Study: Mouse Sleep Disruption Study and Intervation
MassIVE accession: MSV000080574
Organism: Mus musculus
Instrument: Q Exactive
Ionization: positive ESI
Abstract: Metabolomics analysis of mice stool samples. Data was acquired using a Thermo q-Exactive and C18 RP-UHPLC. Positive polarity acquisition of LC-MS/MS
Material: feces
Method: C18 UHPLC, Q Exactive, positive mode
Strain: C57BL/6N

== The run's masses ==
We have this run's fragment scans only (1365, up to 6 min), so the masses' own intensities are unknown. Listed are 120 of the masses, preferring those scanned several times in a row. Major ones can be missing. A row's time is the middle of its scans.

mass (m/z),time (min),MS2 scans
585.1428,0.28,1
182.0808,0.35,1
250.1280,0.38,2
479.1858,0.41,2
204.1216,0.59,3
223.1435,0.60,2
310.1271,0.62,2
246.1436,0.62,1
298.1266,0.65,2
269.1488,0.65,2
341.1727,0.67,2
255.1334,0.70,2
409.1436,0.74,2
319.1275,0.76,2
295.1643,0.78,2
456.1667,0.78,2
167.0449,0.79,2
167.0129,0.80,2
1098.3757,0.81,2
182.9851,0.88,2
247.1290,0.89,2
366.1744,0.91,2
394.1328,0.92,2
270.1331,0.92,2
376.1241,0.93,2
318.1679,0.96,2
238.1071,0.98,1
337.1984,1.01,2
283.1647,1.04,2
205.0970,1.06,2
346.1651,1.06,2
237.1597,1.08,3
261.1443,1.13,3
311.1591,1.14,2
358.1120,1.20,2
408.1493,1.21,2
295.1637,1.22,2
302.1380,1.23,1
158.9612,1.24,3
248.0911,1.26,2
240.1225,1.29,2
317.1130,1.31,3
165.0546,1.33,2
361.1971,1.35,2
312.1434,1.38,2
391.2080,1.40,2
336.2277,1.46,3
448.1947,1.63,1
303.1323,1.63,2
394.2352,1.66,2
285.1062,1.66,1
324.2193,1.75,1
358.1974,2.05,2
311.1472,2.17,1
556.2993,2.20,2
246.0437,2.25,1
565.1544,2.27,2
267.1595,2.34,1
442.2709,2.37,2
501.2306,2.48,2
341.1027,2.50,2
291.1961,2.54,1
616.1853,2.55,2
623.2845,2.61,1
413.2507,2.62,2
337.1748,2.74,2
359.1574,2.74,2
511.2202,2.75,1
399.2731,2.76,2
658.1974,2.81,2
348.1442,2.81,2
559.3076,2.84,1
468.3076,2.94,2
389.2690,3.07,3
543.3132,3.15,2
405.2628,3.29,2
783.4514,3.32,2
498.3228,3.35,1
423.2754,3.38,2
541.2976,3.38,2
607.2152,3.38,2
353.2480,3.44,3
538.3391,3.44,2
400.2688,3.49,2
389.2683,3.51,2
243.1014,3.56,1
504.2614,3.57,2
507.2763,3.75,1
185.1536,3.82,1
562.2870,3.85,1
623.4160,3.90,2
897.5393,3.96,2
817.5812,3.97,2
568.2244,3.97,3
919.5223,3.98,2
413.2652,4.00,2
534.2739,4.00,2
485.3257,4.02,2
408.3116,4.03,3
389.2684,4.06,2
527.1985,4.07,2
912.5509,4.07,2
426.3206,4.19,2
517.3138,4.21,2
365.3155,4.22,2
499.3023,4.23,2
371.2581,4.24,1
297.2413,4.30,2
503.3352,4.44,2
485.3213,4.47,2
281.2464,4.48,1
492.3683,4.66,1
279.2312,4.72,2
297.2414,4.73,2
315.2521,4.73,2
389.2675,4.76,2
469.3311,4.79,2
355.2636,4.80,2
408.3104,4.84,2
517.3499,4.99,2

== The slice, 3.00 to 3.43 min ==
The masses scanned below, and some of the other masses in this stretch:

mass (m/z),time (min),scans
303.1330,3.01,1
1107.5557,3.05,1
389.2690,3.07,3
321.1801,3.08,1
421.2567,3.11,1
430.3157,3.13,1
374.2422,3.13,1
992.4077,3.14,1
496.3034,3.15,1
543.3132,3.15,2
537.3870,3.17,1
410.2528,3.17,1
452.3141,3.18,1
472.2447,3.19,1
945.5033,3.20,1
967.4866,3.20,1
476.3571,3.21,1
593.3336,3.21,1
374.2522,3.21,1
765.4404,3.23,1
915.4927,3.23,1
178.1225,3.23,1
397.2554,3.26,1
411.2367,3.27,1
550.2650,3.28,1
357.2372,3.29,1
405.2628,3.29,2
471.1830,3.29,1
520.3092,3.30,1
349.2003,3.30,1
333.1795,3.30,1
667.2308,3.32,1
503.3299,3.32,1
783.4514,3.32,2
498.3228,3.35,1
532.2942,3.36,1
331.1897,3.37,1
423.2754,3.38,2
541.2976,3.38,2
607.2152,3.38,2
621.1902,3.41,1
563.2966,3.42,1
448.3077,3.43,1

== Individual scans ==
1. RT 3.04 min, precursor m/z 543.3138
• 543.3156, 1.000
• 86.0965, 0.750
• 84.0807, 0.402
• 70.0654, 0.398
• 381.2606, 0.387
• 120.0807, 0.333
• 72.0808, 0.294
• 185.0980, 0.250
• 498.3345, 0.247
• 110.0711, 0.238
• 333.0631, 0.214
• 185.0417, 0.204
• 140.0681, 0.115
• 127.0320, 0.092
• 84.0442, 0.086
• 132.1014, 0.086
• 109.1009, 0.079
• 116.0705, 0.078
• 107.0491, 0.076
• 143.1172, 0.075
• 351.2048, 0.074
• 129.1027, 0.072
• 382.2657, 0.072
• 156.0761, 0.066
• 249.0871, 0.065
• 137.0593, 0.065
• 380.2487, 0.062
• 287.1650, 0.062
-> Neutral losses: C6H10O5 to 381.2606. Small ions: 156.0761 C6H10N3O2+, 129.1027 C6H13N2O+, 120.0807 C8H10N+, 116.0705 C5H10NO2+, 110.0711 C5H8N3+, 109.1009 C8H13+, 86.0965 C5H12N+, 84.0807 C5H10N+, 84.0442 C4H6NO+, 72.0808 C4H10N+, 70.0654 C4H8N+.

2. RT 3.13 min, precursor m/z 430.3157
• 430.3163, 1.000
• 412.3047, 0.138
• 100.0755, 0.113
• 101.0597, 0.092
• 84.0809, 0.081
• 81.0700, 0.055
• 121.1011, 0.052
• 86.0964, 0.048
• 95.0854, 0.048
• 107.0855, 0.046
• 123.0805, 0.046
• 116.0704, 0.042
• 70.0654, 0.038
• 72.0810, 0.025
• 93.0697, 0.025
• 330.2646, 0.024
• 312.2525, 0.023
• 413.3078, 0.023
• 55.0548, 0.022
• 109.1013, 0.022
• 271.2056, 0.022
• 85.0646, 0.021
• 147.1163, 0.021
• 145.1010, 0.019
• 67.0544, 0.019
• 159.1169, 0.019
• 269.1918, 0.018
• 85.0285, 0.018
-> Tentative composition C23H44NO6+.
Peak formulas, by exact mass: 55.0548 C4H7+; 67.0544 C5H7+; 70.0654 C4H8N+; 72.0810 C4H10N+; 81.0700 C6H9+; 84.0809 C5H10N+; 85.0285 C4H5O2+; 85.0646 C5H9O+; 86.0964 C5H12N+; 93.0697 C7H9+; 95.0854 C7H11+; 100.0755 C5H10NO+; 101.0597 C5H9O2+; 107.0855 C8H11+; 109.1013 C8H13+; 116.0704 C5H10NO2+; 121.1011 C9H13+; 123.0805 C8H11O+; 145.1010 C11H13+; 147.1163 C11H15+; 159.1169 C12H15+; 312.2525 C18H34NO3+; 330.2646 C18H36NO4+; 412.3047 C23H42NO5+ loss of H2O; 430.3163 precursor

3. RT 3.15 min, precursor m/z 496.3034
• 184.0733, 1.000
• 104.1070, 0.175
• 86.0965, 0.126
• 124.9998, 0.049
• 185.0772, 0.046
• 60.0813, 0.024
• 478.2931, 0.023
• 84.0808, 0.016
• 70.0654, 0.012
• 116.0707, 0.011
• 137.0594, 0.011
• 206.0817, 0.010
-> Lipid PC 15:0 (C23H46NO8P, [M+H]+); chains and positions are not fixed.
Peak formulas, by exact mass: 86.0965 C5H12N+; 104.1070 C5H14NO+; 124.9998 C2H6O4P+; 184.0733 C5H15NO4P+

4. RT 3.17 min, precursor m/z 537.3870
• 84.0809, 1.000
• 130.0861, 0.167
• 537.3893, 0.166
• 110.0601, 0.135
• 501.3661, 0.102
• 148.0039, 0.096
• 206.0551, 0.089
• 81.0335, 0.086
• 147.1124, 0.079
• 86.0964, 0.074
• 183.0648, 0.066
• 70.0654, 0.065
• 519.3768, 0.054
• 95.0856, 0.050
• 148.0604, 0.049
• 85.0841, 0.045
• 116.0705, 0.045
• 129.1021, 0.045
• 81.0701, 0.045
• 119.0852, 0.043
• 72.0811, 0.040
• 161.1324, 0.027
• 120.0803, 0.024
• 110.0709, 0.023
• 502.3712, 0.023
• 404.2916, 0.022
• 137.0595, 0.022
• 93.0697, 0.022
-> C30H53N2O6+; most likely C30H52N2O6 as [M+H]+. No structure assigned.
Possible structures for C30H52N2O6 [M+H]+ (probability): 0.07 Lys-bMCA, CC(CCC(=O)NC(CCCCN)C(=O)O)C1CCC2C3C(O)C(O)C4CC(O)CCC4(C)C3CCC12C (in silico); 0.05 Lys-CA, CC(CCC(=O)NC(CCCCN)C(=O)O)C1CCC2C3C(O)CC4CC(O)CCC4(C)C3CC(O)C12C; 0.88 none of these
Peak formulas, by exact mass: 70.0654 C4H8N+; 81.0335 C5H5O+; 81.0701 C6H9+; 84.0809 C5H10N+; 86.0964 C5H12N+; 95.0856 C7H11+; 110.0601 C6H8NO+; 116.0705 C5H10NO2+; 119.0852 C9H11+; 129.1021 C6H13N2O+; 130.0861 C6H12NO2+; 147.1124 C6H15N2O2+; 148.0604 C5H10NO4+; 183.0648 C9H11O4+; 501.3661 C30H49N2O4+ loss of 2 H2O; 519.3768 C30H51N2O5+ loss of H2O; 537.3893 precursor

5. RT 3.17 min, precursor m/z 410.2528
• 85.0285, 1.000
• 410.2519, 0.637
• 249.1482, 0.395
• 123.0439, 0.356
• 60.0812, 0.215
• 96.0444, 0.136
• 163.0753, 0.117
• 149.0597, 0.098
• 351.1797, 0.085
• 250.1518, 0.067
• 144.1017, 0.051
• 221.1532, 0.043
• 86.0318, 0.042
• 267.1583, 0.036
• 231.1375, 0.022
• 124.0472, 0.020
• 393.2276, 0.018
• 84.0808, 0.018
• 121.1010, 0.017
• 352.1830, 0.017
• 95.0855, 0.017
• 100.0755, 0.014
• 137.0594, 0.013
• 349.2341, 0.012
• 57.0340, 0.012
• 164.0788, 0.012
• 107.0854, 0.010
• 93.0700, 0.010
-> CAR 15:4;O2, C22H35NO6, [M+H]+; acylcarnitine by its class-specific fragments.
Peak formulas, by exact mass: 60.0812 C3H10N+; 85.0285 C4H5O2+; 96.0444 C5H6NO+; 123.0439 C7H7O2+; 144.1017 C7H14NO2+; 149.0597 C9H9O2+; 163.0753 C10H11O2+; 221.1532 C14H21O2+; 249.1482 C15H21O3+; 351.1797 C19H27O6+ loss of C3H9N; 410.2519 precursor

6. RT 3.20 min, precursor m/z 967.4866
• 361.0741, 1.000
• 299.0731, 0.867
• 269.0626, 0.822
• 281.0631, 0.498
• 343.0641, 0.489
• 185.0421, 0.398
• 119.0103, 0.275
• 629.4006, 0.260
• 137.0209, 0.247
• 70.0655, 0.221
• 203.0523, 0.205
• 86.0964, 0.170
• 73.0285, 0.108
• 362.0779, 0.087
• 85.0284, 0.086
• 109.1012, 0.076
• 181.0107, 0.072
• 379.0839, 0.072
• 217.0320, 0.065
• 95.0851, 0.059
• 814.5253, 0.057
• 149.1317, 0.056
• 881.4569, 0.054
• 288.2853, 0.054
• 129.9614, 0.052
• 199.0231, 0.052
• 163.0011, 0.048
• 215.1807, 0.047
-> Small ions: 149.1317 C11H17+, 109.1012 C8H13+, 95.0851 C7H11+, 86.0964 C5H12N+, 85.0284 C4H5O2+, 73.0285 C3H5O2+, 70.0655 C4H8N+.

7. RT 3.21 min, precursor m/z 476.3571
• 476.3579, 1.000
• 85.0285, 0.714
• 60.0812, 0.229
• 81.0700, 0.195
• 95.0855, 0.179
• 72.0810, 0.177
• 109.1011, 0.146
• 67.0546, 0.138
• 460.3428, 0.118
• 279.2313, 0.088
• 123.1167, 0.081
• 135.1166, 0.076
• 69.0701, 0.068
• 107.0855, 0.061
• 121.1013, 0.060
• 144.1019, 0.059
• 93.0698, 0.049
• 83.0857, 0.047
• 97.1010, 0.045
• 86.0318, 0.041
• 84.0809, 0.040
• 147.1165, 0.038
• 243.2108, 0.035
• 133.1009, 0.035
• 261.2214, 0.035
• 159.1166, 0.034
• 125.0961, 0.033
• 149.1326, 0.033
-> Tentatively the lipid CAR 18:0;O3 (C25H49NO7, [M+H]+).
Peak formulas, by exact mass: 60.0812 C3H10N+; 67.0546 C5H7+; 69.0701 C5H9+; 72.0810 C4H10N+; 81.0700 C6H9+; 83.0857 C6H11+; 84.0809 C5H10N+; 85.0285 C4H5O2+; 93.0698 C7H9+; 95.0855 C7H11+; 97.1010 C7H13+; 107.0855 C8H11+; 109.1011 C8H13+; 121.1013 C9H13+; 123.1167 C9H15+; 125.0961 C8H13O+; 133.1009 C10H13+; 135.1166 C10H15+; 144.1019 C7H14NO2+; 147.1165 C11H15+; 149.1326 C11H17+; 159.1166 C12H15+; 243.2108 C18H27+; 261.2214 C18H29O+; 476.3579 precursor

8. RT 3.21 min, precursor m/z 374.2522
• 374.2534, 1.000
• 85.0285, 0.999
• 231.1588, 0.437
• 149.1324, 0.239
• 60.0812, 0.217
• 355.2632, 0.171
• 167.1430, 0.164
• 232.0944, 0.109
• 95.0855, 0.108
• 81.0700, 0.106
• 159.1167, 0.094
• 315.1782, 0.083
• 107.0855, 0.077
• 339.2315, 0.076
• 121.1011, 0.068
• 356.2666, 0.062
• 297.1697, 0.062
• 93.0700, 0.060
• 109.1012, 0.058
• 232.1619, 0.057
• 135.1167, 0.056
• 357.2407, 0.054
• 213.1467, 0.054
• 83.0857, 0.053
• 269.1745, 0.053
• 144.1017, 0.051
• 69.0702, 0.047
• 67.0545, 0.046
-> Fragments are those of a acylcarnitine. Mass fits CAR 12:1;O2, C19H35NO6, as [M+H]+.
Peak formulas, by exact mass: 60.0812 C3H10N+; 67.0545 C5H7+; 69.0702 C5H9+; 81.0700 C6H9+; 83.0857 C6H11+; 85.0285 C4H5O2+; 93.0700 C7H9+; 95.0855 C7H11+; 107.0855 C8H11+; 109.1012 C8H13+; 121.1011 C9H13+; 135.1167 C10H15+; 144.1017 C7H14NO2+; 149.1324 C11H17+; 159.1167 C12H15+; 167.1430 C11H19O+; 231.1588 C12H23O4+; 269.1745 C15H25O4+; 297.1697 C16H25O5+; 315.1782 C16H27O6+ loss of C3H9N; 374.2534 precursor

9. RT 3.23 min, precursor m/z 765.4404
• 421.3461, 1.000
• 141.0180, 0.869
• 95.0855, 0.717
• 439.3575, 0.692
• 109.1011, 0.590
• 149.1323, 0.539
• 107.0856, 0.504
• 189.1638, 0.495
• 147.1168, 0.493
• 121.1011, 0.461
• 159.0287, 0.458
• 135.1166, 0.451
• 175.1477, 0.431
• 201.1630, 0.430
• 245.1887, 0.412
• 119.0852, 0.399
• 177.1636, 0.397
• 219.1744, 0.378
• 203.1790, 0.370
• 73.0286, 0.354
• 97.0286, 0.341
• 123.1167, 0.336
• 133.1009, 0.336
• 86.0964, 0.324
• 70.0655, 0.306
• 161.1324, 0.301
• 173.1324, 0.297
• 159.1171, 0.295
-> Small ions: 173.1324 C13H17+, 161.1324 C12H17+, 159.1171 C12H15+, 149.1323 C11H17+, 147.1168 C11H15+, 135.1166 C10H15+, 133.1009 C10H13+, 123.1167 C9H15+, 121.1011 C9H13+, 119.0852 C9H11+, 109.1011 C8H13+, 107.0856 C8H11+, 97.0286 C5H5O2+, 95.0855 C7H11+, 86.0964 C5H12N+, 73.0286 C3H5O2+, 70.0655 C4H8N+.

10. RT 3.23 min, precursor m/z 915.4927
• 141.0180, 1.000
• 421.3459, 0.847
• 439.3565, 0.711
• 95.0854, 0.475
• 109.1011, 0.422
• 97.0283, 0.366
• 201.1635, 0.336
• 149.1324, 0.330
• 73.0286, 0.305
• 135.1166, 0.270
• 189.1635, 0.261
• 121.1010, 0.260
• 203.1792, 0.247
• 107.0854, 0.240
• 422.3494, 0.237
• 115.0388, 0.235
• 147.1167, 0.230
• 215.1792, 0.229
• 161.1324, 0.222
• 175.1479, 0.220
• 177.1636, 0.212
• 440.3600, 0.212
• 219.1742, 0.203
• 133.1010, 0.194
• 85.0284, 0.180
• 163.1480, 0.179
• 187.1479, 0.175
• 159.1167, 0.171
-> The ion is C46H75O18+.
Peak formulas, by exact mass: 73.0286 C3H5O2+; 85.0284 C4H5O2+; 95.0854 C7H11+; 97.0283 C5H5O2+; 107.0854 C8H11+; 109.1011 C8H13+; 115.0388 C5H7O3+; 121.1010 C9H13+; 133.1010 C10H13+; 135.1166 C10H15+; 141.0180 C6H5O4+; 147.1167 C11H15+; 149.1324 C11H17+; 159.1167 C12H15+; 161.1324 C12H17+; 163.1480 C12H19+; 175.1479 C13H19+; 177.1636 C13H21+; 187.1479 C14H19+; 189.1635 C14H21+; 201.1635 C15H21+; 203.1792 C15H23+; 215.1792 C16H23+; 219.1742 C15H23O+; 421.3459 C30H45O+; 439.3565 C30H47O2+

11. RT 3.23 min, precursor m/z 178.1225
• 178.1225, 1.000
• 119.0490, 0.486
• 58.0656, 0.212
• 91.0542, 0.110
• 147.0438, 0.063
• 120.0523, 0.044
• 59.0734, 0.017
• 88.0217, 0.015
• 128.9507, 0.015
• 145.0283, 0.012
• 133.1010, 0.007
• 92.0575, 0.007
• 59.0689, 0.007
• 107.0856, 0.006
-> The ion is C11H16NO+.
Possible structures for C11H16NO [M]+ (probability): 0.34 (3-formylphenyl)methyl-trimethylazanium, C[N+](C)(C)Cc1cccc(C=O)c1; 0.27 (2-formylphenyl)methyl-trimethylazanium, C[N+](C)(C)Cc1ccccc1C=O; 0.16 trimethyl(phenacyl)azanium, C[N+](C)(C)CC(=O)c1ccccc1; 0.04 (4-formylphenyl)methyl-trimethylazanium, C[N+](C)(C)Cc1ccc(C=O)cc1; 0.19 none of these
Peak formulas, by exact mass: 58.0656 C3H8N+; 91.0542 C7H7+ loss of C4H9NO; 119.0490 C8H7O+ loss of C3H9N; 178.1225 precursor

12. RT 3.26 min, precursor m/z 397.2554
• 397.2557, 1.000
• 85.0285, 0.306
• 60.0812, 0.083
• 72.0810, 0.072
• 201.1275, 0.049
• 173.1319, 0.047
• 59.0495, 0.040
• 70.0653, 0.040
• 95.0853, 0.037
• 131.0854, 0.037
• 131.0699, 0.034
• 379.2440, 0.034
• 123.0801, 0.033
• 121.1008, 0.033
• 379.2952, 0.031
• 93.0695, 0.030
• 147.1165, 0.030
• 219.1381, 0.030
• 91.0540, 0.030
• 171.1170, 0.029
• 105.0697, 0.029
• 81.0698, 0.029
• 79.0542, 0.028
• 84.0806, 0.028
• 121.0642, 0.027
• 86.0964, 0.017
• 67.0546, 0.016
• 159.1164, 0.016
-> Neutral losses: H2O to 379.2440. Small ions: 173.1319 C13H17+, 171.1170 C13H15+, 159.1164 C12H15+, 147.1165 C11H15+, 131.0854 C10H11+, 121.1008 C9H13+, 105.0697 C8H9+, 95.0853 C7H11+, 93.0695 C7H9+, 91.0540 C7H7+, 86.0964 C5H12N+, 85.0285 C4H5O2+, 84.0806 C5H10N+, 81.0698 C6H9+, 79.0542 C6H7+, 72.0810 C4H10N+, 70.0653 C4H8N+, 67.0546 C5H7+, 60.0812 C3H10N+, 59.0495 C3H7O+.

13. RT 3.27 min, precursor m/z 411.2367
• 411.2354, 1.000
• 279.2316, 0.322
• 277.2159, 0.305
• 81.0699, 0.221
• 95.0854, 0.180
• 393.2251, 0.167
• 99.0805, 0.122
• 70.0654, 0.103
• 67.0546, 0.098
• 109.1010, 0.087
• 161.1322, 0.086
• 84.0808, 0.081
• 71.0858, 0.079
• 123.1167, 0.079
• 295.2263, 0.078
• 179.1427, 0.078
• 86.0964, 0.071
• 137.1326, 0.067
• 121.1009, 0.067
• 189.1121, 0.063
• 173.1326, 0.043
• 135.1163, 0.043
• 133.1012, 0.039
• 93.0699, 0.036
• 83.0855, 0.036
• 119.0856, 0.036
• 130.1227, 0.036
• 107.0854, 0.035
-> Neutral losses: H2O to 393.2251. Small ions: 173.1326 C13H17+, 161.1322 C12H17+, 137.1326 C10H17+, 135.1163 C10H15+, 133.1012 C10H13+, 123.1167 C9H15+, 121.1009 C9H13+, 119.0856 C9H11+, 109.1010 C8H13+, 107.0854 C8H11+, 95.0854 C7H11+, 93.0699 C7H9+, 86.0964 C5H12N+, 84.0808 C5H10N+, 83.0855 C6H11+, 81.0699 C6H9+, 71.0858 C5H11+, 70.0654 C4H8N+, 67.0546 C5H7+.

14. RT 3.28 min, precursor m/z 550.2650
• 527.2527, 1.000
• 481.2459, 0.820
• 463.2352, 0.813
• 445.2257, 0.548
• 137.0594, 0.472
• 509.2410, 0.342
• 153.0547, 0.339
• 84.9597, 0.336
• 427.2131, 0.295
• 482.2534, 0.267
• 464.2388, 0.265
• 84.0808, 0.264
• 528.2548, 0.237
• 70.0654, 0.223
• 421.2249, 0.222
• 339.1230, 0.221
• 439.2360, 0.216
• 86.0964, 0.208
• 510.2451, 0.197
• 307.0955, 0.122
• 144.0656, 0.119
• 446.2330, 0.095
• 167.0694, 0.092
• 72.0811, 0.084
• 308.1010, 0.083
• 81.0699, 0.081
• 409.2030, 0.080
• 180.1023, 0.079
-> Tentative composition C28H40NO10+. The call may need more than this one scan.

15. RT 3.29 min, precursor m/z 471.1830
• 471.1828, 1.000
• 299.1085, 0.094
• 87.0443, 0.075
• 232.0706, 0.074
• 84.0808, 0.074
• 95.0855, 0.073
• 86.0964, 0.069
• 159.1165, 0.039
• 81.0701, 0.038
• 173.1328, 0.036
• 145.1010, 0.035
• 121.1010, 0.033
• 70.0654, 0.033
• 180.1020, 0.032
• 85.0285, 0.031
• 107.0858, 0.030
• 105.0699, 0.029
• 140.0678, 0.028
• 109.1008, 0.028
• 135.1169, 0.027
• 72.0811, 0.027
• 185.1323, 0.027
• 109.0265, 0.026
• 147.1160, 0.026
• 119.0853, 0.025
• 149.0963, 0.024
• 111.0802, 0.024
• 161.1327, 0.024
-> Small ions: 173.1328 C13H17+, 161.1327 C12H17+, 159.1165 C12H15+, 149.0963 C10H13O+, 147.1160 C11H15+, 145.1010 C11H13+, 135.1169 C10H15+, 121.1010 C9H13+, 119.0853 C9H11+, 109.1008 C8H13+, 107.0858 C8H11+, 105.0699 C8H9+, 95.0855 C7H11+, 87.0443 C4H7O2+, 86.0964 C5H12N+, 85.0285 C4H5O2+, 84.0808 C5H10N+, 81.0701 C6H9+, 72.0811 C4H10N+, 70.0654 C4H8N+.

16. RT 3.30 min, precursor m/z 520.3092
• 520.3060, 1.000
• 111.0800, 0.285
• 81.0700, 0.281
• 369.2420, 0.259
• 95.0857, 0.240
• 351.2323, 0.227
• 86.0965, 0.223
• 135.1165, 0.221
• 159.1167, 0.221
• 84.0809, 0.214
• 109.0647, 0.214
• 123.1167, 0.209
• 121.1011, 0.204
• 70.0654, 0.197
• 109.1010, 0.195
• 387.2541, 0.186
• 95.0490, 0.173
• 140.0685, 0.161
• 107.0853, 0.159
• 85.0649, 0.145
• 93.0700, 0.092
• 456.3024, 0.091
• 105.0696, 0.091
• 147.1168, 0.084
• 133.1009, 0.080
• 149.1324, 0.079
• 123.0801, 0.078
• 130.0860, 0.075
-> Small ions: 159.1167 C12H15+, 149.1324 C11H17+, 147.1168 C11H15+, 135.1165 C10H15+, 133.1009 C10H13+, 123.1167 C9H15+, 121.1011 C9H13+, 109.1010 C8H13+, 107.0853 C8H11+, 105.0696 C8H9+, 95.0857 C7H11+, 93.0700 C7H9+, 86.0965 C5H12N+, 85.0649 C5H9O+, 84.0809 C5H10N+, 81.0700 C6H9+, 70.0654 C4H8N+. Candidate ion formulas, none certain: C29H46NO5S+, score 0.49; C25H46NO10+, score 0.22.

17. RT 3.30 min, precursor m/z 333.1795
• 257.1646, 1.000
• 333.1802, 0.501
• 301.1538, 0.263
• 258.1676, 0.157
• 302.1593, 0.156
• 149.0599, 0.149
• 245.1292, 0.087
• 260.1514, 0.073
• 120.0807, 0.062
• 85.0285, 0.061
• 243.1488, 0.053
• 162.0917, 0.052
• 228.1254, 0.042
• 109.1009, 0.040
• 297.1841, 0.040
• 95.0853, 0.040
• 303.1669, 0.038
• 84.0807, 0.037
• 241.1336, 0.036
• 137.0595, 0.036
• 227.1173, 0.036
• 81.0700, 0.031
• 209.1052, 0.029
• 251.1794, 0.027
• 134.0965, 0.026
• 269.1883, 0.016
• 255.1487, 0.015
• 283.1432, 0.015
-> C18H25N2O4+; most likely C18H24N2O4 as [M+H]+. No structure assigned.
Peak formulas, by exact mass: 85.0285 C4H5O2+; 109.1009 C8H13+; 120.0807 C8H10N+; 149.0599 C9H9O2+; 162.0917 C10H12NO+; 243.1488 C15H19N2O+ loss of C3H6O3; 245.1292 C14H17N2O2+ loss of C4H8O2; 257.1646 C16H21N2O+ loss of C2H4O3; 301.1538 C17H21N2O3+ loss of CH4O; 333.1802 precursor

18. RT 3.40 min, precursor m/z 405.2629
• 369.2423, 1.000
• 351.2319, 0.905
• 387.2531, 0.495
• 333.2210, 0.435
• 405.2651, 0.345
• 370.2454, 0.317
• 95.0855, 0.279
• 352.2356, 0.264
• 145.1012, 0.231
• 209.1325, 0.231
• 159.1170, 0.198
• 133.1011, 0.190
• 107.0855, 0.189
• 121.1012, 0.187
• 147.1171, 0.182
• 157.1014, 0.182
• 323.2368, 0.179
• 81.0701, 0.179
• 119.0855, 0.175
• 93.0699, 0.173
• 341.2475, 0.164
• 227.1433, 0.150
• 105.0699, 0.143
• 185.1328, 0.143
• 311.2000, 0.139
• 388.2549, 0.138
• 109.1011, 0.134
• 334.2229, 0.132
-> The ion is C24H37O5+.
Peak formulas, by exact mass: 81.0701 C6H9+; 93.0699 C7H9+; 95.0855 C7H11+; 105.0699 C8H9+; 107.0855 C8H11+; 109.1011 C8H13+; 119.0855 C9H11+; 121.1012 C9H13+; 133.1011 C10H13+; 145.1012 C11H13+; 147.1171 C11H15+; 157.1014 C12H13+; 159.1170 C12H15+; 185.1328 C14H17+; 209.1325 C16H17+; 227.1433 C16H19O+; 311.2000 C21H27O2+; 323.2368 C23H31O+; 333.2210 C24H29O+; 341.2475 C23H33O2+ loss of CH2O2 + H2O; 351.2319 C24H31O2+ loss of 3 H2O; 369.2423 C24H33O3+ loss of 2 H2O; 387.2531 C24H35O4+ loss of H2O; 405.2651 precursor

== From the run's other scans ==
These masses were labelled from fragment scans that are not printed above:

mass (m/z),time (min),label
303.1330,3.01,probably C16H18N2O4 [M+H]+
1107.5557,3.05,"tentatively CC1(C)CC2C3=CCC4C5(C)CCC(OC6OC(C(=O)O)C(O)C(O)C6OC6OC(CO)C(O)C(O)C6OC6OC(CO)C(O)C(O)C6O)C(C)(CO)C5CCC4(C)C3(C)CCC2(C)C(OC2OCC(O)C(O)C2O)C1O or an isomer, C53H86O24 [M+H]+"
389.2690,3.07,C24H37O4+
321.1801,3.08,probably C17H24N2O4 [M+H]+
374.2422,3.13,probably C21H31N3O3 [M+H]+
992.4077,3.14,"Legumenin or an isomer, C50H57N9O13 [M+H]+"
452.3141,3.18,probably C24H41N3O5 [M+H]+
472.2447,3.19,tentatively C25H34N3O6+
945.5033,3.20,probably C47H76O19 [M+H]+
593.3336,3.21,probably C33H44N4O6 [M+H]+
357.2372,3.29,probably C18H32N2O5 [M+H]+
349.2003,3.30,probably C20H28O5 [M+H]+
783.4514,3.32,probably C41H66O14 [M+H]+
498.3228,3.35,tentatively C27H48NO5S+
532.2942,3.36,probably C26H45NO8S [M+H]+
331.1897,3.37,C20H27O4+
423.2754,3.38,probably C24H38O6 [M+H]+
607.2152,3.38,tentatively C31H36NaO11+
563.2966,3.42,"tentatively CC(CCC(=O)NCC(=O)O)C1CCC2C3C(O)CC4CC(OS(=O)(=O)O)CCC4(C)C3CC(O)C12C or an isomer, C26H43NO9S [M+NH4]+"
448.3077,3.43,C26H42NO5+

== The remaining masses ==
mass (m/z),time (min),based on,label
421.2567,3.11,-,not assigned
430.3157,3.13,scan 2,tentatively C23H44NO6+
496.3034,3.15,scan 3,"PC 15:0, C23H46NO8P [M+H]+"
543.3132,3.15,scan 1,not assigned
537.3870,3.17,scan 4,probably C30H52N2O6 [M+H]+
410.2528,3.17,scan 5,"CAR 15:4;O2, C22H35NO6 [M+H]+"
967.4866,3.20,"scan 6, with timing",probably [M+Na]+ of the molecule that gives 945.5033 (C47H76O19)
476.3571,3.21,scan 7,"tentatively CAR 18:0;O3, C25H49NO7 [M+H]+"
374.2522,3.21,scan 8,"CAR 12:1;O2, C19H35NO6 [M+H]+"
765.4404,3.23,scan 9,not assigned
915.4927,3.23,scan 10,C46H75O18+
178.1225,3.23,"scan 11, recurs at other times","C11H16NO+ (perhaps background, or a peak's tail)"
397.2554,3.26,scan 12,not assigned
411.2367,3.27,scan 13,not assigned
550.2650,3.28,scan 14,tentatively C28H40NO10+
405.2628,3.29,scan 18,C24H37O5+
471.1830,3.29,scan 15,not assigned
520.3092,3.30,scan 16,not assigned
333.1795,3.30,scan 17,probably C18H24N2O4 [M+H]+
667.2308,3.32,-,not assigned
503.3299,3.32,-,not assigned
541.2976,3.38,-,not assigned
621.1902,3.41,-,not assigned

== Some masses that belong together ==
- At 3.20 min, 2 masses probably come from one molecule, C47H76O19: 945.5033 [M+H]+ and 967.4866 [M+Na]+.